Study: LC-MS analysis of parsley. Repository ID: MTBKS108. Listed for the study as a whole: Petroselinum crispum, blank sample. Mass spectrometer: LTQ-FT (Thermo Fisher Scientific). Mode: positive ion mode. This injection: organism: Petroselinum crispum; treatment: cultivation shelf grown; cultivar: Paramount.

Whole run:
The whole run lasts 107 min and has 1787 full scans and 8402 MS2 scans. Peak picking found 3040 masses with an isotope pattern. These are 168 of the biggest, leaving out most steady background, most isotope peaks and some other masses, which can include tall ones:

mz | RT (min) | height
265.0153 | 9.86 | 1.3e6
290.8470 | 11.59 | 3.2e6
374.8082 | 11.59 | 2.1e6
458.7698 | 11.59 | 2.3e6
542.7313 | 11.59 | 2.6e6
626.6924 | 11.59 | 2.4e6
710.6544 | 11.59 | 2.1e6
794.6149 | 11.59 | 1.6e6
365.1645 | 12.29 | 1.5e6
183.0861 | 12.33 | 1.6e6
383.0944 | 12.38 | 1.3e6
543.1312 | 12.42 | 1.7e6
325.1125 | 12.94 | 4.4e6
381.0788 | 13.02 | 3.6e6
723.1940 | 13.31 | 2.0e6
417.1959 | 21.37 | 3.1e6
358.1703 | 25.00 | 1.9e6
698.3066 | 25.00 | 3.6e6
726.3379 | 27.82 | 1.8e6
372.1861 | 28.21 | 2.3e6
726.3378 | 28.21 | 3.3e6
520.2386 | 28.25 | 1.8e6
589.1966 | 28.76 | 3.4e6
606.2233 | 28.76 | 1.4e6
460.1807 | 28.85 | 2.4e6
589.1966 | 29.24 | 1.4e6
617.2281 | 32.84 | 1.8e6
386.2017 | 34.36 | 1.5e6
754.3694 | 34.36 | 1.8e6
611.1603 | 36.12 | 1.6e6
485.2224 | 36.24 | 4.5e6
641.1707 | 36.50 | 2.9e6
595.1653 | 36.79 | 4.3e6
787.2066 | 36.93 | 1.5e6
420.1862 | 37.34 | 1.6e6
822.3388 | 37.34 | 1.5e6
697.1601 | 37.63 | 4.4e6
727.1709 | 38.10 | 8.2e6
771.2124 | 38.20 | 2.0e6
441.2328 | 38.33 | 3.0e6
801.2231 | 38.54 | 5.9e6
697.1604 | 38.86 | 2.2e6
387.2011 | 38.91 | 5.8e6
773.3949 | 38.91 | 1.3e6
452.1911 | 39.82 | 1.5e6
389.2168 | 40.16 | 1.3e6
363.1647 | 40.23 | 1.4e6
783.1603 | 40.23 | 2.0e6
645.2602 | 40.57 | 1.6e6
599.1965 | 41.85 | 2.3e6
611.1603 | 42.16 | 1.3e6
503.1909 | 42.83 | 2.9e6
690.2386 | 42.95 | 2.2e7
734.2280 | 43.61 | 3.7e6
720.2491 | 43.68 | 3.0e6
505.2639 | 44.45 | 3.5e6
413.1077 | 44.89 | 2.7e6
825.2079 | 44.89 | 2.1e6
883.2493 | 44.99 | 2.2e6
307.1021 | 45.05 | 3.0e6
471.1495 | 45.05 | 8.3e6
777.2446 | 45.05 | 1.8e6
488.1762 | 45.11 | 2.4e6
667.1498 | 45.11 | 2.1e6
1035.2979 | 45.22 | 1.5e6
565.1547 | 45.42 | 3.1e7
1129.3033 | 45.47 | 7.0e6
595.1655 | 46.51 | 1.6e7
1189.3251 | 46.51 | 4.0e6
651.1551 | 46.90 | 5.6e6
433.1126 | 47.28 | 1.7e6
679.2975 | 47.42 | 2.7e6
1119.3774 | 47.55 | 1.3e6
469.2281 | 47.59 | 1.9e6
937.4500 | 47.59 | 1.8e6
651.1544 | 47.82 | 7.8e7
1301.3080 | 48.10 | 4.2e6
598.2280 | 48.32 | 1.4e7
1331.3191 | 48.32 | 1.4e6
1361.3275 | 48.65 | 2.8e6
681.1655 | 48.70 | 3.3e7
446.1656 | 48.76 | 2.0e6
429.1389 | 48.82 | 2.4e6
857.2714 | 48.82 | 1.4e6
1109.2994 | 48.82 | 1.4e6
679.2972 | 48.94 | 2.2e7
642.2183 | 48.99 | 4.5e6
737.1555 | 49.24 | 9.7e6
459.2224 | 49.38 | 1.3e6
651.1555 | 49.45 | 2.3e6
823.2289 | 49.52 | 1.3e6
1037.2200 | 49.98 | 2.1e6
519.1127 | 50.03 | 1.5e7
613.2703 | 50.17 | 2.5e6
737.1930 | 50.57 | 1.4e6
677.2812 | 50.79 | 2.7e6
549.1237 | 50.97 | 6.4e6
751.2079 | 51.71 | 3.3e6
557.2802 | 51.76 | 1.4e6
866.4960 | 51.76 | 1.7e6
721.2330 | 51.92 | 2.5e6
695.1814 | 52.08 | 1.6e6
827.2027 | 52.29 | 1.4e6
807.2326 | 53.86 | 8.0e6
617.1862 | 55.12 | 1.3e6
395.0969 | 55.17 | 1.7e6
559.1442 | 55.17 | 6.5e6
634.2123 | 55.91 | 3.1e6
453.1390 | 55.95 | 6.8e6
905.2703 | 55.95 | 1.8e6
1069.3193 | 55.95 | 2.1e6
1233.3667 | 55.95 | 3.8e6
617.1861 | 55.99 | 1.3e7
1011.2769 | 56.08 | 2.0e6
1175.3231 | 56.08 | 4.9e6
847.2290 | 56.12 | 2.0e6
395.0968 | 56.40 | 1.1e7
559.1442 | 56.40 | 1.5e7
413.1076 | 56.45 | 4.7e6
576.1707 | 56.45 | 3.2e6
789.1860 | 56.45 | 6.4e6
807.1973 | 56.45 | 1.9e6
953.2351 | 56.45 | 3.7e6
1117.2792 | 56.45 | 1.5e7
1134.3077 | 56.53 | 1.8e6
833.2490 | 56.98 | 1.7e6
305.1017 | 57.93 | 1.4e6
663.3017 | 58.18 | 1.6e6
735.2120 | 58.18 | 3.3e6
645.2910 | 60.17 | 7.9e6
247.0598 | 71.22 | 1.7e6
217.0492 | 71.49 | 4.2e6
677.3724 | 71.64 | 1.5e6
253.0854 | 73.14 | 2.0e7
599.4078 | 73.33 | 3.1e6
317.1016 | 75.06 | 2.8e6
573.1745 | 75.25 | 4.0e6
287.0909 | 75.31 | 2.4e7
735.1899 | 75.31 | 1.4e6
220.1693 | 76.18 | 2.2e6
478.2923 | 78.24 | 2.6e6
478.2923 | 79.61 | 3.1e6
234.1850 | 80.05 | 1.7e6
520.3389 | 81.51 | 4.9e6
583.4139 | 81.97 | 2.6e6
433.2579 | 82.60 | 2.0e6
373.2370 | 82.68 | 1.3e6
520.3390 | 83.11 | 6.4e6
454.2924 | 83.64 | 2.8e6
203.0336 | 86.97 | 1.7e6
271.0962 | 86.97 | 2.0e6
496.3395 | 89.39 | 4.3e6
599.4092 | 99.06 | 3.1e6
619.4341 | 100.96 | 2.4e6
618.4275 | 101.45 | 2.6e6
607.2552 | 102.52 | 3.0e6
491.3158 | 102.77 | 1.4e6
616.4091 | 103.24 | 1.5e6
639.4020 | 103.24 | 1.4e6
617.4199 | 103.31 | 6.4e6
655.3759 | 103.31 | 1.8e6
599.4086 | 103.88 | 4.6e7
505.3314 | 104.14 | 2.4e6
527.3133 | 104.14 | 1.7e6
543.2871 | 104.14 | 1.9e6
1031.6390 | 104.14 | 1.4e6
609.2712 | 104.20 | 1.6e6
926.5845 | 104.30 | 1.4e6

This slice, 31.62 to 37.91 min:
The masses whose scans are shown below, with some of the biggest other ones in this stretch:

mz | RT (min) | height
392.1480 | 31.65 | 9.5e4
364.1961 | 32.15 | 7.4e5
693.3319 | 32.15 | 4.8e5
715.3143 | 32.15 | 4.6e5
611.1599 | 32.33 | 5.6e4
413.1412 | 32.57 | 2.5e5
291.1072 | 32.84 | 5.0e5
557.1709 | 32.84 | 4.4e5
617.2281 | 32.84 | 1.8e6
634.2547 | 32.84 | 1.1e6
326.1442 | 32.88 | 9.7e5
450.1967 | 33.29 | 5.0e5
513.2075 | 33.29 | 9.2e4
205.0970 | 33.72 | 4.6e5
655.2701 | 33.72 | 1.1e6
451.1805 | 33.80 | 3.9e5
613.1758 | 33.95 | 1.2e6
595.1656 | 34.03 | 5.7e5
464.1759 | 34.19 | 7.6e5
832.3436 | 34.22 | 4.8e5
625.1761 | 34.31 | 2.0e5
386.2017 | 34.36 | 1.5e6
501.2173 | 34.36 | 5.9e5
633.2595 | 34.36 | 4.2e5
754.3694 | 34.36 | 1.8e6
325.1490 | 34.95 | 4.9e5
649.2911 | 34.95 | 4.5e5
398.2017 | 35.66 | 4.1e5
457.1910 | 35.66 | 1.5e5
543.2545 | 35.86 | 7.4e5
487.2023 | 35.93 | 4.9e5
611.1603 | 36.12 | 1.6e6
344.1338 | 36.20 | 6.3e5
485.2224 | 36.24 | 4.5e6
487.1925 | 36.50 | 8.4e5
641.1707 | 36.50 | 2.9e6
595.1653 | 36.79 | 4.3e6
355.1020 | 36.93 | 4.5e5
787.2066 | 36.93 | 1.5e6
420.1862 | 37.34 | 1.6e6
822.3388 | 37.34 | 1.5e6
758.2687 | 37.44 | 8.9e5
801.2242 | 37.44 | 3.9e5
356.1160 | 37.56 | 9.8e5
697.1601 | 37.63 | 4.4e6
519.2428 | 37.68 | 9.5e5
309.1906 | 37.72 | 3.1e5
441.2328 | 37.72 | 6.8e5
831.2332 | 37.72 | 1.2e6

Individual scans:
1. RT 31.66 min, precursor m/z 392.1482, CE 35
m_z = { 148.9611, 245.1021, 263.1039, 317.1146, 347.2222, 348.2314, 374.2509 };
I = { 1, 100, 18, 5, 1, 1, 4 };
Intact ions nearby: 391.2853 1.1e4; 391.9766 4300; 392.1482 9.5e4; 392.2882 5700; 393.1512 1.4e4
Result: Candidate ion formulas, none certain: C16H27NO8P+, score 0.08.

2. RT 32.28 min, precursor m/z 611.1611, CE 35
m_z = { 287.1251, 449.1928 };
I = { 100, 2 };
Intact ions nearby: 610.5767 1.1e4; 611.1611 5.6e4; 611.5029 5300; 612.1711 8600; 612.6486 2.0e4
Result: Composition C27H31O16+; not identified further. A better scan would help confirm this.

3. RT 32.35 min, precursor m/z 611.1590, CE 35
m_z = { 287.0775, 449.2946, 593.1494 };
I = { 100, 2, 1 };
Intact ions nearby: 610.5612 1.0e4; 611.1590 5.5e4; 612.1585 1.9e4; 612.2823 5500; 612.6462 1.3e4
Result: Composition C27H31O16+; not identified further. A better scan would help confirm this. Estimated probability 0.93.
Ranked candidates:
Cyanidin-3-O-sophoroside, [O-]c1cc(-c2[o+]c3cc(O)cc(O)c3cc2OC2OC(CO)C(O)C(O)C2OC2OC(CO)C(O)C(O)C2O)ccc1O as [M+H]+: 20%
cyanidin 3,7-di-O-glucoside, OCC1OC(Oc2cc3c(O)cc(=[O+]C4OC(CO)C(O)C(O)C4O)cc-3oc2-c2ccc(O)c(O)c2)C(O)C(O)C1O as [M]+: 5%
kaempferol-3-O-hexoxyl-hexoside, O=c1c(OC2OC(COC3OC(CO)C(O)C(O)C3O)C(O)C(O)C2O)c(-c2ccc(O)cc2)oc2cc(O)cc(O)c12 as [M+H]+: 4%
Luteolin 7-O-sophoroside, O=c1cc(-c2ccc(O)c(O)c2)oc2cc(OC3OC(CO)C(O)C(O)C3OC3OC(CO)C(O)C(O)C3O)cc(O)c12 as [M+H]+: 3%
other: 68%
Peak formulas, by exact mass:
287.0775 C12H15O8+

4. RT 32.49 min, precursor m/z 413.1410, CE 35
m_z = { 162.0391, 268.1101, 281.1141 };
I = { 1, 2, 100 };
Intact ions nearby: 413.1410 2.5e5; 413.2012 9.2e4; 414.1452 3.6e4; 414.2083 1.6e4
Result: [M+H]+ of C15H20N6O8; best candidate, uncertain: N6-Threonylcarbamoyladenosine, CC(O)C(NC(=O)Nc1ncnc2c1ncn2C1OC(CO)C(O)C1O)C(=O)O. A better scan would help confirm this. Estimated probability 0.61.
Ranked candidates for C15H20N6O8 [M+H]+:
N6-Threonylcarbamoyladenosine, CC(O)C(NC(=O)Nc1ncnc2c1ncn2C1OC(CO)C(O)C1O)C(=O)O: 61%
other: 39%

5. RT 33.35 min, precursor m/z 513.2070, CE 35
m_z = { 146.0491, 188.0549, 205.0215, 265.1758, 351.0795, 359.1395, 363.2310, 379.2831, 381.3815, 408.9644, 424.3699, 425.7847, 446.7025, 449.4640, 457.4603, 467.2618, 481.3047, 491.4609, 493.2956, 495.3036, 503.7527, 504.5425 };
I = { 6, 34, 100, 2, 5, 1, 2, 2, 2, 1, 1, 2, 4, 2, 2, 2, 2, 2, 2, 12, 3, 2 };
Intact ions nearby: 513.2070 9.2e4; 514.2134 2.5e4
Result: Candidate ion formulas, none certain: C23H33N2O11+, score 0.13.

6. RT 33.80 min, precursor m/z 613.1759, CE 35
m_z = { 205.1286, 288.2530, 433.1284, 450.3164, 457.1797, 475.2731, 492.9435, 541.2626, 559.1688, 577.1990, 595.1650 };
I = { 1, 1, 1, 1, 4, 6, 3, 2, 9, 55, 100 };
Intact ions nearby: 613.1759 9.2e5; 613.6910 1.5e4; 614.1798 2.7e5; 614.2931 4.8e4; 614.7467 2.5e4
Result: Mass differences fit H2O to 595.1650, HCl to 577.1990.

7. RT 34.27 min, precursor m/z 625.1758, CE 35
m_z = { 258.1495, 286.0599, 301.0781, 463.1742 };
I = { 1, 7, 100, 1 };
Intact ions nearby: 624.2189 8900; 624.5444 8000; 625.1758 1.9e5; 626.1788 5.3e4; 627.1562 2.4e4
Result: Ion formula probably C28H33O16+.

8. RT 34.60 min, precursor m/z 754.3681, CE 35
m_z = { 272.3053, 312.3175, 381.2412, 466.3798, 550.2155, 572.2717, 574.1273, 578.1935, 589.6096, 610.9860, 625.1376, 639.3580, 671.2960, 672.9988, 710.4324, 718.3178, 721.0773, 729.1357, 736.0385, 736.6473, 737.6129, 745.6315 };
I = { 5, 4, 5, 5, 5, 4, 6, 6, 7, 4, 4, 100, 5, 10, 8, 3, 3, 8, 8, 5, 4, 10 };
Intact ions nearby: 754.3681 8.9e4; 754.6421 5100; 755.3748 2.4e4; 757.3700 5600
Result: Candidate ion formulas, none certain: C44H53FN3O5S+, score 0.08.

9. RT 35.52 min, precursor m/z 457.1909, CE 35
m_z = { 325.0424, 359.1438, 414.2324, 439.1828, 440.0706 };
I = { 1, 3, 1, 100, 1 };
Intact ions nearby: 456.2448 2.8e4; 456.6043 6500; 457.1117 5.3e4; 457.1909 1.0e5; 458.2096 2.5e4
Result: Candidate ion formulas, none certain: C19H29N4O9+, score 0.09.

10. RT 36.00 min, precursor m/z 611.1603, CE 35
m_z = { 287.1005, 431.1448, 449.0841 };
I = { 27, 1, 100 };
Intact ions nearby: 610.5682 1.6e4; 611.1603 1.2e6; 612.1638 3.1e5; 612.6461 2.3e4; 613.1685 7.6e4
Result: Ion formula probably C27H31O16+. A better scan would help confirm this.

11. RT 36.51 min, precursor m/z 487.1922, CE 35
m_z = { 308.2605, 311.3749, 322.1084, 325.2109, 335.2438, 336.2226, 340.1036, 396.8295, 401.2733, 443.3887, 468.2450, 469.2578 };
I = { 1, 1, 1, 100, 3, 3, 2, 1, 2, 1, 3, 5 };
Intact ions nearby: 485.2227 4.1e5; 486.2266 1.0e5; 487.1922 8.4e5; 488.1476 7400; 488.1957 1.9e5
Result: Candidate ion formulas, none certain: C21H31N2O11+, score 0.31.

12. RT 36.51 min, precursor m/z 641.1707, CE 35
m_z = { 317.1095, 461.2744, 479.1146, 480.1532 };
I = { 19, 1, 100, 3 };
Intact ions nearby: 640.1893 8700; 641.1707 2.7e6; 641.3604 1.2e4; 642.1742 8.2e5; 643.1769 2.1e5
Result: Ion formula probably C28H33O17+. A better scan would help confirm this.

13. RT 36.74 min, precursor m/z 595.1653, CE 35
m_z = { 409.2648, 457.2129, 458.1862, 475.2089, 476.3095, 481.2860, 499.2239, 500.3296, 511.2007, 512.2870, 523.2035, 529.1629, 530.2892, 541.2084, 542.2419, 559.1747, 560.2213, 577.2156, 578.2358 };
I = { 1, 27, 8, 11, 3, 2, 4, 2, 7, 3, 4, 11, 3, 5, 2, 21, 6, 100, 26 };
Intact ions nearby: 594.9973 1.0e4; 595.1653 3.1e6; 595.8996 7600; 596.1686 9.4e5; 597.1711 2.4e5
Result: Ion formula probably C27H31O15+. A better scan would help confirm this. Much of the strong signal is not assigned to this ion.

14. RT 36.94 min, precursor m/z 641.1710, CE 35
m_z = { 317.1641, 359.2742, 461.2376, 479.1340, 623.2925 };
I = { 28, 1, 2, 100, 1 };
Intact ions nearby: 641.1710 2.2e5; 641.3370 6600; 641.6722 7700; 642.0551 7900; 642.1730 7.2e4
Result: Ion formula probably C28H33O17+. Estimated probability 0.82.
Ranked candidates for C28H33O17 [M]+:
Petunidin 3,5-O-diglucoside, COc1cc(-c2[o+]c3cc(O)cc(OC4OC(CO)C(O)C(O)C4O)c3cc2OC2OC(CO)C(O)C(O)C2O)cc(O)c1O: 16%
other: 84%
Peak formulas, by exact mass:
479.1340 C26H23O9+

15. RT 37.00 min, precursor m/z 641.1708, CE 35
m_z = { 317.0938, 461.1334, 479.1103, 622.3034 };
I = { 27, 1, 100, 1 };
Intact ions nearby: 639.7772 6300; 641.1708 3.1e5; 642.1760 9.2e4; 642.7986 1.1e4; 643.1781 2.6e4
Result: Ion formula probably C28H33O17+. A better scan would help confirm this. Much of the strong signal is not assigned to this ion.

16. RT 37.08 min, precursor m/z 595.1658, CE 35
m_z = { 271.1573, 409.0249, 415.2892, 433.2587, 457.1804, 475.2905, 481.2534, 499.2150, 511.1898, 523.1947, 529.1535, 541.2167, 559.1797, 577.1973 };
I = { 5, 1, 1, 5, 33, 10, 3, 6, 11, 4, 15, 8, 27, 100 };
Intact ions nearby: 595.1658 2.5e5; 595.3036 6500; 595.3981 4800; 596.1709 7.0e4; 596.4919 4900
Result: Ion formula probably C27H31O15+. A better scan would help confirm this. Much of the strong signal is not assigned to this ion.

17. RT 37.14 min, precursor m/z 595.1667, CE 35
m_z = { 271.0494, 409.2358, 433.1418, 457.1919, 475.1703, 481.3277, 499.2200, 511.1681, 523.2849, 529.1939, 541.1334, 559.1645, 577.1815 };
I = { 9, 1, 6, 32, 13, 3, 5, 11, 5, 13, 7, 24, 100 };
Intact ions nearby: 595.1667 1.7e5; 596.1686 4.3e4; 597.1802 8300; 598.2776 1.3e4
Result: Ion formula probably C27H31O15+. A better scan would help confirm this. Much of the strong signal is not assigned to this ion.

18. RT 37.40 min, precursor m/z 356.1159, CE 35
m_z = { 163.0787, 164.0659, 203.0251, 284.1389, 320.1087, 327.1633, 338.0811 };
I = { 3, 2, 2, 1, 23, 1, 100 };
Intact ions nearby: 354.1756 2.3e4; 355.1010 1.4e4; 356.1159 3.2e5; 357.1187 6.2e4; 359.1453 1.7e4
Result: Candidate ion formulas, none certain: C16H22NO6S+, score 0.59.

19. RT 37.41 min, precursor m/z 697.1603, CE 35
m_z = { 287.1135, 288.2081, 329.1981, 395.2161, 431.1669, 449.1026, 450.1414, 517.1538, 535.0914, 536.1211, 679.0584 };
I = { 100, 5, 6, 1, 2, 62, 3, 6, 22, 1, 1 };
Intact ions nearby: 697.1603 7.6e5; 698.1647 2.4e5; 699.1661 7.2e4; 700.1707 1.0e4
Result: Candidate ion formulas, none certain: C24H34N4O18P+, score 0.11.

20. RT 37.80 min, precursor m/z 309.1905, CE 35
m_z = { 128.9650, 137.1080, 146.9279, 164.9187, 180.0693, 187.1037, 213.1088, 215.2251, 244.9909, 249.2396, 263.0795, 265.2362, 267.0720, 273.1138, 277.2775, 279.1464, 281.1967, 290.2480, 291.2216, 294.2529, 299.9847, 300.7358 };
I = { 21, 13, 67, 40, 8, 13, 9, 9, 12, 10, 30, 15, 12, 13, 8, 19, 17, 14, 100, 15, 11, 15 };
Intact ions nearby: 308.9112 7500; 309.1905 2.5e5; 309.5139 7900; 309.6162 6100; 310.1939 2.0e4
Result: Mass differences fit CO to 281.1967.

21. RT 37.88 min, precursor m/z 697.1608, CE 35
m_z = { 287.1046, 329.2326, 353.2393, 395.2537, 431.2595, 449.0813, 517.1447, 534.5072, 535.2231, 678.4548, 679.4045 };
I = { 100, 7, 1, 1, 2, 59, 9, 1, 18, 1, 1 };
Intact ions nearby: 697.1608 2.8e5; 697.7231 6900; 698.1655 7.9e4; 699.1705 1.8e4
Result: Candidate ion formulas, none certain: C22H39N2O19P2+, score 0.36.

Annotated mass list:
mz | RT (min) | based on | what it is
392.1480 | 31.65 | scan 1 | unknown
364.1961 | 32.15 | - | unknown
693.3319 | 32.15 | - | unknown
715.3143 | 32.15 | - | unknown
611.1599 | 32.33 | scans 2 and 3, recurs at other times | probably C27H31O16+ (perhaps background, or a peak's tail)
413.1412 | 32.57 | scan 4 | tentatively N6-Threonylcarbamoyladenosine, C15H20N6O8 [M+H]+
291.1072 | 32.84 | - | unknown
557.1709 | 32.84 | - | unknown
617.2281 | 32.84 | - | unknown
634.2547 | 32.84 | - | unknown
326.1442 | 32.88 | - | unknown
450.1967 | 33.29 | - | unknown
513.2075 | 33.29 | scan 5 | unknown
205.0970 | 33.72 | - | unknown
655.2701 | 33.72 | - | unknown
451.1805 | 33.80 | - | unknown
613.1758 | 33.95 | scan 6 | unknown
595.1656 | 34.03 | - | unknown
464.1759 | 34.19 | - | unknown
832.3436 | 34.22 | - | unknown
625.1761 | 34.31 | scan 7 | tentatively C28H33O16+
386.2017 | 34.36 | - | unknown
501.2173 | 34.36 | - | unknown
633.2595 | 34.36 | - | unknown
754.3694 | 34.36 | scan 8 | unknown
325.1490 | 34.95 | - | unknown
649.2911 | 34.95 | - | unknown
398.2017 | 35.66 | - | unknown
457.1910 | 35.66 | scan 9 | unknown
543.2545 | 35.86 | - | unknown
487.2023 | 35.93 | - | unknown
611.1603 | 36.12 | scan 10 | tentatively C27H31O16+
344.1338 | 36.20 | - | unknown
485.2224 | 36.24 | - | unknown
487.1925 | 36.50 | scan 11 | unknown
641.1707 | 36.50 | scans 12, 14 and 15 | tentatively C28H33O17+
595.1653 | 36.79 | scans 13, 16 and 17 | tentatively C27H31O15+ (the spectrum may be mixed)
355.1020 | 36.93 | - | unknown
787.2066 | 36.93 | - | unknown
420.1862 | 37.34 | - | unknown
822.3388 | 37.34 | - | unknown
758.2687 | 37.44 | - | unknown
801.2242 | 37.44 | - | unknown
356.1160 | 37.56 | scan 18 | unknown
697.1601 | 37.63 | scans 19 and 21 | unknown
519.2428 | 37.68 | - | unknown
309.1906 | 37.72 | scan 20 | unknown
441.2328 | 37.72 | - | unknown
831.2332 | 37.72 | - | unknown